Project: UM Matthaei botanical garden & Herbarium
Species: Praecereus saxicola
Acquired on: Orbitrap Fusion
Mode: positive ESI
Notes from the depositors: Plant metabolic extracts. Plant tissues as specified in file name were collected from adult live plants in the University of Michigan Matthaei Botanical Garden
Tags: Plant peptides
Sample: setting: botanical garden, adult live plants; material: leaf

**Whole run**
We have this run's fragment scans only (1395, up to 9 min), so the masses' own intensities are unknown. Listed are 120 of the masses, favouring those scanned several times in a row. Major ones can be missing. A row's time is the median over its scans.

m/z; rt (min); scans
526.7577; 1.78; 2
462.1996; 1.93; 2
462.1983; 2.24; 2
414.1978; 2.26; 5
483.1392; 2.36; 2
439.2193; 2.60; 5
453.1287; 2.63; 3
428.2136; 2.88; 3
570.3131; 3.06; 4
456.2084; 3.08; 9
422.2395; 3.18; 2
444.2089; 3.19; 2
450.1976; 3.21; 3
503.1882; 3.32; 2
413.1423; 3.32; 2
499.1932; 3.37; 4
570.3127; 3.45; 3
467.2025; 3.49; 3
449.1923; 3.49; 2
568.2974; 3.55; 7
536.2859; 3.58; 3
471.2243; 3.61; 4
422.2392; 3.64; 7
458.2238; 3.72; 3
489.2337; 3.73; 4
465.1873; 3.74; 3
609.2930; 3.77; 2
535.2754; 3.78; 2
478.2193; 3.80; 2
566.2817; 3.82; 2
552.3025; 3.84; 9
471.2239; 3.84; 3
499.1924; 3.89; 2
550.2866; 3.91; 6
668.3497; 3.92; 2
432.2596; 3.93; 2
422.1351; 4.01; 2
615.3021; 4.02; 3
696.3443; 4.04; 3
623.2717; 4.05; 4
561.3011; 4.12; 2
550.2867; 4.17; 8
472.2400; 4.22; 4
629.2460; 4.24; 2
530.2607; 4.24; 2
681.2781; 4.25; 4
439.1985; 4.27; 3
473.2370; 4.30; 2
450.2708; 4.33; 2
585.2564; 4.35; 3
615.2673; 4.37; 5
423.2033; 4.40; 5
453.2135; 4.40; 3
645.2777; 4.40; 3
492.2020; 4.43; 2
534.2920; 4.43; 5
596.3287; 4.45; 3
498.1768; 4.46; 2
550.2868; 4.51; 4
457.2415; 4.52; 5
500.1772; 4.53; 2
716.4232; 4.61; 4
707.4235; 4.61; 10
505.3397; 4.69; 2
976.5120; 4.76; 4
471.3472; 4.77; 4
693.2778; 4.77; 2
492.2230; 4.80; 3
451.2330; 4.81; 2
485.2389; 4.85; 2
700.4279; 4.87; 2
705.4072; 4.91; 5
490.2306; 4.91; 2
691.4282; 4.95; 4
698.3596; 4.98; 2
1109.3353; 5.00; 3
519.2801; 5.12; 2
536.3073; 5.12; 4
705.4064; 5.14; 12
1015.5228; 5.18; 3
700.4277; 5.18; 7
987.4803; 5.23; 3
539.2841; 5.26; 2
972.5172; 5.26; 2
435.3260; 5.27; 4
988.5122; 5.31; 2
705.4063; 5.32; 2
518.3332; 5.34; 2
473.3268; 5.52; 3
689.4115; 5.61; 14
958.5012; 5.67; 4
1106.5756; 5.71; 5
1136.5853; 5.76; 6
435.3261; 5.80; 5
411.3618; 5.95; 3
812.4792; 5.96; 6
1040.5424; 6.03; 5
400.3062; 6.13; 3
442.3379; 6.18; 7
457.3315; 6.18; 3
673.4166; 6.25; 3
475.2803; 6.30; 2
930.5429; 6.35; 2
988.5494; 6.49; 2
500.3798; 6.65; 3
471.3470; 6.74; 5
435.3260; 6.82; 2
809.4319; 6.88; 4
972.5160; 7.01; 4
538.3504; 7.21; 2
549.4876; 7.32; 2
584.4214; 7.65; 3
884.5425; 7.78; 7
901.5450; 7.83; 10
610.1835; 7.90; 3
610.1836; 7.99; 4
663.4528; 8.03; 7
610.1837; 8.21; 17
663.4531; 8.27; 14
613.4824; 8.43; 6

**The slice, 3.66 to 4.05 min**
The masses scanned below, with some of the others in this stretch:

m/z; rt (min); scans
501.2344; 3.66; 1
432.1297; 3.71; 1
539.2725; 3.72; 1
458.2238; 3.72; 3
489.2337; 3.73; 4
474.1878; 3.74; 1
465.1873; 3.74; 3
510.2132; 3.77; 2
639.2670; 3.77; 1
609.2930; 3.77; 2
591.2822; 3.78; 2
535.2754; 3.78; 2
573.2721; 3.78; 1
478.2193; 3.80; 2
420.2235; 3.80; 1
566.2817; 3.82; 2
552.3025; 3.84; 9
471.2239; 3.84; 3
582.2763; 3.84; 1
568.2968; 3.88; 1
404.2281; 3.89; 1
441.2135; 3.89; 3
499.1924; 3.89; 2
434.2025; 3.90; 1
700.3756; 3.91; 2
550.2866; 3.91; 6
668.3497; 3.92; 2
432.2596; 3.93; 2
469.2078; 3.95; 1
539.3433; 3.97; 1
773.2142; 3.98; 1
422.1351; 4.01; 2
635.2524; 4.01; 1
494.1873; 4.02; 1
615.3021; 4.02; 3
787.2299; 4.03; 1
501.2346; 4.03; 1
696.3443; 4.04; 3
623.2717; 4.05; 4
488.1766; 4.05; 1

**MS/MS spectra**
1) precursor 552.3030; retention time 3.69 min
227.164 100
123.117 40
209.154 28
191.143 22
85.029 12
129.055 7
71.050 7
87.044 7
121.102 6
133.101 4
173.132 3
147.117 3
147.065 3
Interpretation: Likely formula C25H42O12 ([M+NH4]+, ion C25H46NO12+). This scan alone may not settle the call. (p = 0.88).
Peak formulas, by exact mass:
  71.050 C4H7O+
  85.029 C4H5O2+
  87.044 C4H7O2+
  121.102 C9H13+
  123.117 C9H15+
  129.055 C6H9O3+
  191.143 C13H19O+
  209.154 C13H21O2+
  227.164 C13H23O3+

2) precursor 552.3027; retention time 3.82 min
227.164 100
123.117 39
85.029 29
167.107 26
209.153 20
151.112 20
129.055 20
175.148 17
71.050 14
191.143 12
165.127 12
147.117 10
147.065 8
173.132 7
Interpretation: Low-mass fragments fit 173.132 C13H17+, 167.107 C10H15O2+, 165.127 C11H17O+, 151.112 C10H15O+, 147.117 C11H15+, 147.065 C6H11O4+, 129.055 C6H9O3+, 123.117 C9H15+. Tentative formulas, best first: C25H46NO12+, score 0.13. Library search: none.

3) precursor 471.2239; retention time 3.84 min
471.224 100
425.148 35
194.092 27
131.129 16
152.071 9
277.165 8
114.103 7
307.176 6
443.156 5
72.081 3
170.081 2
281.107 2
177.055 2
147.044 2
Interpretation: Low-mass fragments fit 170.081 C8H12NO3+, 152.071 C8H10NO2+, 131.129 C5H15N4+, 114.103 C5H12N3+. No formula scored well. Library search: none.

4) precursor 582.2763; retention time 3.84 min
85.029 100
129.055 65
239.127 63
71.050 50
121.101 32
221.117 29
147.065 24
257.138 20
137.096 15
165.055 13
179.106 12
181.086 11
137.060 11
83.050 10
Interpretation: Likely formula C25H40O14 ([M+NH4]+, ion C25H44NO14+). This scan alone may not settle the call. (p = 0.77).
Peak formulas, by exact mass:
  71.050 C4H7O+
  83.050 C5H7O+
  85.029 C4H5O2+
  121.101 C9H13+
  129.055 C6H9O3+
  137.060 C8H9O2+
  137.096 C9H13O+
  147.065 C6H11O4+
  165.055 C9H9O3+
  179.106 C11H15O2+
  181.086 C10H13O3+
  221.117 C13H17O3+
  239.127 C13H19O4+
  257.138 C13H21O5+

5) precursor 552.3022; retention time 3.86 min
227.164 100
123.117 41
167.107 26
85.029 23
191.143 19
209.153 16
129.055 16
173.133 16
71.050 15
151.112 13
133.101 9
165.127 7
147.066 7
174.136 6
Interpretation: Low-mass fragments fit 173.133 C13H17+, 167.107 C10H15O2+, 165.127 C11H17O+, 151.112 C10H15O+, 147.066 C6H11O4+, 133.101 C10H13+, 129.055 C6H9O3+, 123.117 C9H15+, 85.029 C4H5O2+. Tentative formulas, best first: C25H46NO12+, score 0.42. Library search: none.

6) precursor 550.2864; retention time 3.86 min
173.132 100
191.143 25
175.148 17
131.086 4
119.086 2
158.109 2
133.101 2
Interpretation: Likely formula C25H40O12 ([M+NH4]+, ion C25H44NO12+). (p = 0.77).
Peak formulas, by exact mass:
  173.132 C13H17+
  175.148 C13H19+
  191.143 C13H19O+

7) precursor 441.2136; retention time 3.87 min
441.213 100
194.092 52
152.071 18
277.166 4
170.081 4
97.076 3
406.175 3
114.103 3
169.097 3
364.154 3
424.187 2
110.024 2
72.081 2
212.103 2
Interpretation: Tentative formulas, best first: C23H29N4O5+, score 0.59. Top candidate: [M+H]+ of C23H28N4O5. Under C23H29N4O5+: assigned product ions: 424.187 C23H26N3O5+, 364.154 C22H22NO4+, 277.166 C14H21N4O2+, 194.092 C9H12N3O2+, 170.081 C8H12NO3+, 169.097 C8H13N2O2+, 152.071 C8H10NO2+, 114.103 C5H12N3+, 110.024 C5H4NO2+, 97.076 C5H9N2+, 72.081 C4H10N+. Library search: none.

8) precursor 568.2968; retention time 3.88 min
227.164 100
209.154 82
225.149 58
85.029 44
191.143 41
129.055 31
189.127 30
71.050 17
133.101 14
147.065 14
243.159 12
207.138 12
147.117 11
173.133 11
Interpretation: Likely formula C25H42O13 ([M+NH4]+, ion C25H46NO13+). (p = 0.93).
Peak formulas, by exact mass:
  71.050 C4H7O+
  85.029 C4H5O2+
  129.055 C6H9O3+
  133.101 C10H13+
  147.065 C6H11O4+
  147.117 C11H15+
  173.133 C13H17+
  189.127 C13H17O+
  191.143 C13H19O+
  207.138 C13H19O2+
  209.154 C13H21O2+
  225.149 C13H21O3+
  227.164 C13H23O3+
  243.159 C13H23O4+

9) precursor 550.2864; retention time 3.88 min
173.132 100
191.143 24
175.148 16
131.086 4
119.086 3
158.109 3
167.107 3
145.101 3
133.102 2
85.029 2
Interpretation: Likely formula C25H40O12 ([M+NH4]+, ion C25H44NO12+). (p = 0.77).
Peak formulas, by exact mass:
  131.086 C10H11+
  173.132 C13H17+
  175.148 C13H19+
  191.143 C13H19O+

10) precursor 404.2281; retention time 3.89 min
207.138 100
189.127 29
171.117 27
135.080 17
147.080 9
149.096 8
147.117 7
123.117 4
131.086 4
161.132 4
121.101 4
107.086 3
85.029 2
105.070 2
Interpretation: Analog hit: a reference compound | CC(=O)CCC1=C(C)C(OC2OC(CO)C(O)C(O)C2O)C(O)CC1(C)C | [M+NH4]+ | delta -2.0157 | -H2. Formula C19H30O8, [M+NH4]+. The formula is firmer than the structure.
Peak formulas, by exact mass:
  85.029 C4H5O2+
  105.070 C8H9+
  107.086 C8H11+
  121.101 C9H13+
  131.086 C10H11+
  135.080 C9H11O+
  147.080 C10H11O+
  147.117 C11H15+
  149.096 C10H13O+
  161.132 C12H17+
  171.117 C13H15+
  189.127 C13H17O+
  207.138 C13H19O2+ (loss of C6H15NO6)

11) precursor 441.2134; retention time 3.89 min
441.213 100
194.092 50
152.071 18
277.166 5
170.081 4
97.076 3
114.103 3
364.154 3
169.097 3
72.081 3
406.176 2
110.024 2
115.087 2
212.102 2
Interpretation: Tentative formulas, best first: C23H29N4O5+, score 0.75. Top candidate: [M+H]+ of C23H28N4O5. Under C23H29N4O5+: fragments: 406.176 C23H24N3O4+, 364.154 C22H22NO4+, 277.166 C14H21N4O2+, 194.092 C9H12N3O2+, 170.081 C8H12NO3+, 169.097 C8H13N2O2+, 152.071 C8H10NO2+, 115.087 C5H11N2O+, 114.103 C5H12N3+, 110.024 C5H4NO2+, 97.076 C5H9N2+, 72.081 C4H10N+. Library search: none.

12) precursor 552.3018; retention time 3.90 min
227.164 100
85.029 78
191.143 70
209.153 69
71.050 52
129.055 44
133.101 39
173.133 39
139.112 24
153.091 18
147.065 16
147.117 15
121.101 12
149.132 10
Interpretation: Likely formula C25H42O12 ([M+NH4]+, ion C25H46NO12+). (p = 0.99).
Peak formulas, by exact mass:
  71.050 C4H7O+
  85.029 C4H5O2+
  121.101 C9H13+
  129.055 C6H9O3+
  133.101 C10H13+
  139.112 C9H15O+
  147.065 C6H11O4+
  147.117 C11H15+
  149.132 C11H17+
  153.091 C9H13O2+
  173.133 C13H17+
  191.143 C13H19O+
  209.153 C13H21O2+
  227.164 C13H23O3+
Possible structures for C25H42O12 [M+NH4]+ (probability):
  CC(C=CC1(O)C(C)CC(=O)CC1(C)C)OC1OC(COC2OC(C)C(O)C(O)C2O)C(O)C(O)C1O: 15%
  CC(O)C=CC12OC1(C)CC(OC1OC(COC3OC(C)C(O)C(O)C3O)C(O)C(O)C1O)CC2(C)C (in silico): 3%
  other: 82%

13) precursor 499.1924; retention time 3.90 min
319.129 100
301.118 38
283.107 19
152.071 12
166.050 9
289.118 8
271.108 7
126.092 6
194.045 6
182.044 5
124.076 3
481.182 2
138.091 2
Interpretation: Likely formula C22H30N2O11 ([M+H]+, ion C22H31N2O11+). (p = 0.86).
Peak formulas, by exact mass:
  126.092 C7H12NO+
  152.071 C8H10NO2+
  166.050 C8H8NO3+
  182.044 C8H8NO4+
  194.045 C9H8NO4+
  271.108 C15H15N2O3+
  289.118 C15H17N2O4+
  301.118 C16H17N2O4+ (loss of C6H14O7)
  319.129 C16H19N2O5+ (loss of C6H12O6)

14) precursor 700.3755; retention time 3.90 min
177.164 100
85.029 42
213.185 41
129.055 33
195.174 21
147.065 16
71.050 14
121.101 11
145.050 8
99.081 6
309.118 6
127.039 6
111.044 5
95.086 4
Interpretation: Likely formula C31H54O16 ([M+NH4]+, ion C31H58NO16+). (p = 0.96).
Peak formulas, by exact mass:
  71.050 C4H7O+
  85.029 C4H5O2+
  95.086 C7H11+
  99.081 C6H11O+
  111.044 C6H7O2+
  121.101 C9H13+
  127.039 C6H7O3+
  129.055 C6H9O3+
  145.050 C6H9O4+
  147.065 C6H11O4+
  177.164 C13H21+
  195.174 C13H23O+
  213.185 C13H25O2+
  309.118 C12H21O9+

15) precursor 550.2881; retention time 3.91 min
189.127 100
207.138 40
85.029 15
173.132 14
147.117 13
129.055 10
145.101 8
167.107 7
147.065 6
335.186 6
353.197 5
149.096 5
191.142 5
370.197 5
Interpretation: Likely formula C25H40O12 ([M+NH4]+, ion C25H44NO12+). (p = 0.91).
Peak formulas, by exact mass:
  85.029 C4H5O2+
  129.055 C6H9O3+
  145.101 C11H13+
  147.065 C6H11O4+
  147.117 C11H15+
  149.096 C10H13O+
  167.107 C10H15O2+
  173.132 C13H17+
  189.127 C13H17O+
  191.142 C13H19O+
  207.138 C13H19O2+

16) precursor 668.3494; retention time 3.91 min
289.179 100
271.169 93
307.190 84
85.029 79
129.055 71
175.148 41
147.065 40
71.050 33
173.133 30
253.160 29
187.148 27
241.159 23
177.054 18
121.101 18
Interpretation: Tentative composition C30H54NO15+. Another ion of the same compound would help confirm this. (p = 0.64).
Peak formulas, by exact mass:
  71.050 C4H7O+
  85.029 C4H5O2+
  121.101 C9H13+
  129.055 C6H9O3+
  147.065 C6H11O4+
  173.133 C13H17+
  175.148 C13H19+
  177.054 C10H9O3+
  187.148 C14H19+
  241.159 C17H21O+
  271.169 C18H23O2+
  289.179 C18H25O3+
  307.190 C18H27O4+

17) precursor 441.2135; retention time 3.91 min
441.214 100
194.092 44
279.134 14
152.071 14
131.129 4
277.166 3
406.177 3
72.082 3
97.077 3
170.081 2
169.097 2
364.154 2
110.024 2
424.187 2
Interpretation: Low-mass fragments fit 170.081 C8H12NO3+, 152.071 C8H10NO2+, 131.129 C5H15N4+. No formula scored well. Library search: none.

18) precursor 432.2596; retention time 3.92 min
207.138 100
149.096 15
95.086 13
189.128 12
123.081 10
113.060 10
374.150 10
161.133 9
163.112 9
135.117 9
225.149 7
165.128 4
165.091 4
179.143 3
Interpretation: Likely formula C21H34O8 ([M+NH4]+, ion C21H38NO8+). (p = 0.95).
Peak formulas, by exact mass:
  95.086 C7H11+
  113.060 C6H9O2+
  123.081 C8H11O+
  135.117 C10H15+
  149.096 C10H13O+
  161.133 C12H17+
  163.112 C11H15O+
  165.128 C11H17O+
  189.128 C13H17O+
  207.138 C13H19O2+
  225.149 C13H21O3+

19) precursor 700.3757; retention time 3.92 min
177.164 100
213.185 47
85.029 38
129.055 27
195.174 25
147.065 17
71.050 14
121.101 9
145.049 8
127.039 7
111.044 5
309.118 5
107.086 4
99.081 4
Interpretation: Likely formula C31H54O16 ([M+NH4]+, ion C31H58NO16+). (p = 0.96).
Peak formulas, by exact mass:
  71.050 C4H7O+
  85.029 C4H5O2+
  99.081 C6H11O+
  107.086 C8H11+
  111.044 C6H7O2+
  121.101 C9H13+
  127.039 C6H7O3+
  129.055 C6H9O3+
  145.049 C6H9O4+
  147.065 C6H11O4+
  177.164 C13H21+
  195.174 C13H23O+
  213.185 C13H25O2+
  309.118 C12H21O9+

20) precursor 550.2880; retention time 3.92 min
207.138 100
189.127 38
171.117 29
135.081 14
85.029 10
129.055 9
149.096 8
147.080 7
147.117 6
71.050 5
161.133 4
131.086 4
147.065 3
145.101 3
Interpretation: Likely formula C25H40O12 ([M+NH4]+, ion C25H44NO12+). (p = 0.90).
Peak formulas, by exact mass:
  71.050 C4H7O+
  85.029 C4H5O2+
  129.055 C6H9O3+
  135.081 C9H11O+
  147.080 C10H11O+
  147.117 C11H15+
  149.096 C10H13O+
  161.133 C12H17+
  171.117 C13H15+
  189.127 C13H17O+
  207.138 C13H19O2+

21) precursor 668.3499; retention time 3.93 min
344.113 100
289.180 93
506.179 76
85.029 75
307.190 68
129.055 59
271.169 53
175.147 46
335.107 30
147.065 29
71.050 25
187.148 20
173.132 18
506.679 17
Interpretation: Low-mass fragments fit 173.132 C13H17+, 129.055 C6H9O3+. No formula scored well. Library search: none.

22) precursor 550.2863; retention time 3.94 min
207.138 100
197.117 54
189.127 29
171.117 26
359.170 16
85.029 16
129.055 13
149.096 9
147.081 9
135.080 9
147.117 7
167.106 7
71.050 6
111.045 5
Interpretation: Likely formula C25H40O12 ([M+NH4]+, ion C25H44NO12+). This scan alone may not settle the call. (p = 0.85).
Peak formulas, by exact mass:
  71.050 C4H7O+
  85.029 C4H5O2+
  111.045 C6H7O2+
  129.055 C6H9O3+
  135.080 C9H11O+
  147.081 C10H11O+
  147.117 C11H15+
  149.096 C10H13O+
  167.106 C10H15O2+
  171.117 C13H15+
  189.127 C13H17O+
  197.117 C11H17O3+
  207.138 C13H19O2+
  359.170 C17H27O8+ (loss of C8H17NO4)

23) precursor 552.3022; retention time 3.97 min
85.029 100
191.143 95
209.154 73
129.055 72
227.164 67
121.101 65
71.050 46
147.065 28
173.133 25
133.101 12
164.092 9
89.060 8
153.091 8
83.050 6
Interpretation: Likely formula C25H42O12 ([M+NH4]+, ion C25H46NO12+). (p = 0.93).
Peak formulas, by exact mass:
  71.050 C4H7O+
  83.050 C5H7O+
  85.029 C4H5O2+
  89.060 C4H9O2+
  121.101 C9H13+
  129.055 C6H9O3+
  133.101 C10H13+
  147.065 C6H11O4+
  153.091 C9H13O2+
  164.092 C6H14NO4+
  173.133 C13H17+
  191.143 C13H19O+
  209.154 C13H21O2+
  227.164 C13H23O3+

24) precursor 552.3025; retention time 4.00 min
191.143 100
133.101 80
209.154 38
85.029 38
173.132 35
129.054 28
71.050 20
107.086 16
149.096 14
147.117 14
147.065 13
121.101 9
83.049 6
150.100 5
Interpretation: Likely formula C25H42O12 ([M+NH4]+, ion C25H46NO12+). (p = 0.96).
Peak formulas, by exact mass:
  71.050 C4H7O+
  83.049 C5H7O+
  85.029 C4H5O2+
  107.086 C8H11+
  121.101 C9H13+
  129.054 C6H9O3+
  133.101 C10H13+
  147.065 C6H11O4+
  147.117 C11H15+
  149.096 C10H13O+
  173.132 C13H17+
  191.143 C13H19O+
  209.154 C13H21O2+

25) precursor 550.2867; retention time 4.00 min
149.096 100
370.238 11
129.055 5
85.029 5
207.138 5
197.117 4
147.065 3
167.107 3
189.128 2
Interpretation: Likely formula C25H40O12 ([M+NH4]+, ion C25H44NO12+). This scan alone may not settle the call. (p = 0.81).
Peak formulas, by exact mass:
  85.029 C4H5O2+
  129.055 C6H9O3+
  149.096 C10H13O+
  197.117 C11H17O3+
  207.138 C13H19O2+
  370.238 C23H32NO3+

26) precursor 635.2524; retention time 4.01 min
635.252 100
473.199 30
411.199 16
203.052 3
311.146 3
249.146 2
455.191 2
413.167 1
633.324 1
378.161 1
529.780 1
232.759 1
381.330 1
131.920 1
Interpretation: Likely formula C26H44O16 ([M+Na]+, ion C26H44NaO16+). (p = 0.95).
Peak formulas, by exact mass:
  203.052 C6H12NaO6+
  249.146 C13H22NaO3+
  311.146 C14H24NaO6+
  411.199 C19H32NaO8+
  473.199 C20H34NaO11+ (loss of C6H10O5)
  635.252 C26H44NaO16+ precursor
Possible structures for C26H44O16 [M+Na]+ (probability):
  CC(CC=CCC(C)C(CC(=O)O)OC1OC(CO)C(O)C(O)C1O)C(CC(=O)O)OC1OC(CO)C(O)C(O)C1O: 19%
  other: 81%

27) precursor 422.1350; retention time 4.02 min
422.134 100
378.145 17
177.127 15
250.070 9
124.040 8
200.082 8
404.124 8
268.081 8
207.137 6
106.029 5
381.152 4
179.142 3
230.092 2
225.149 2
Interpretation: Mass differences fit H2O to 404.124, CO2 to 378.145. Low-mass fragments fit 124.040 C6H6NO2+. No formula scored well. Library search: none.

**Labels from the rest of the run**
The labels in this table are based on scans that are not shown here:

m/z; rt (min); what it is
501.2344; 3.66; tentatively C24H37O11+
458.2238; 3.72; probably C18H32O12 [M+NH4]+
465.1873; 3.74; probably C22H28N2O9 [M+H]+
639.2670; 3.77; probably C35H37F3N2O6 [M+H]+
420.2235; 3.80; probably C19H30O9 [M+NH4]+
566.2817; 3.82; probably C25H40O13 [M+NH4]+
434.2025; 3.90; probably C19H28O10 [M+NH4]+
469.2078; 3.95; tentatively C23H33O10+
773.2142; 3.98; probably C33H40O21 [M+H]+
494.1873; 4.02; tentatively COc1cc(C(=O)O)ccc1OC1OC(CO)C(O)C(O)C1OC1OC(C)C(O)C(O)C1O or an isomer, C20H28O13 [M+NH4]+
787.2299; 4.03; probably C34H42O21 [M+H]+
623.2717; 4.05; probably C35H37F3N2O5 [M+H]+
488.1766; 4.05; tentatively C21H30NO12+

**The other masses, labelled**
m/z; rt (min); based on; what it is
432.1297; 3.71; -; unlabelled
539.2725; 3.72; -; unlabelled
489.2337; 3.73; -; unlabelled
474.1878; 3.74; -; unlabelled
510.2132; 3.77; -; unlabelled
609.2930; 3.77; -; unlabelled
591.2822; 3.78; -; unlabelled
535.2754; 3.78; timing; probably [M+H]+ of the molecule that gives 552.3025 (C25H42O12)
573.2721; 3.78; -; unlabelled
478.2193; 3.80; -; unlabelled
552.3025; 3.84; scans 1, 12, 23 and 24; probably C25H42O12 [M+NH4]+
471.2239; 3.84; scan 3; unlabelled
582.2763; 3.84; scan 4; probably C25H40O14 [M+NH4]+
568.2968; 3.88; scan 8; probably C25H42O13 [M+NH4]+
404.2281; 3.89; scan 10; probably C19H30O8 [M+NH4]+
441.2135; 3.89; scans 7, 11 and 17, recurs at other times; unlabelled (perhaps background, or a peak's tail)
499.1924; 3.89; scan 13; probably C22H30N2O11 [M+H]+
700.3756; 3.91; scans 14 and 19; probably C31H54O16 [M+NH4]+
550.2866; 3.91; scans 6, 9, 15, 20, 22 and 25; probably C25H40O12 [M+NH4]+
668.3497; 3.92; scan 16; tentatively C30H54NO15+
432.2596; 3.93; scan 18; probably C21H34O8 [M+NH4]+
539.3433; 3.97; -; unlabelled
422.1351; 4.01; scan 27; unlabelled
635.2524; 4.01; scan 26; probably C26H44O16 [M+Na]+
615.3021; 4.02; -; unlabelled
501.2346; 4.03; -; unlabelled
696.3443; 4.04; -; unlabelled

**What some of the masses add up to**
- At 3.84 min, 2 masses probably come from one molecule, C25H42O12: 552.3025 [M+NH4]+ and 535.2754 [M+H]+.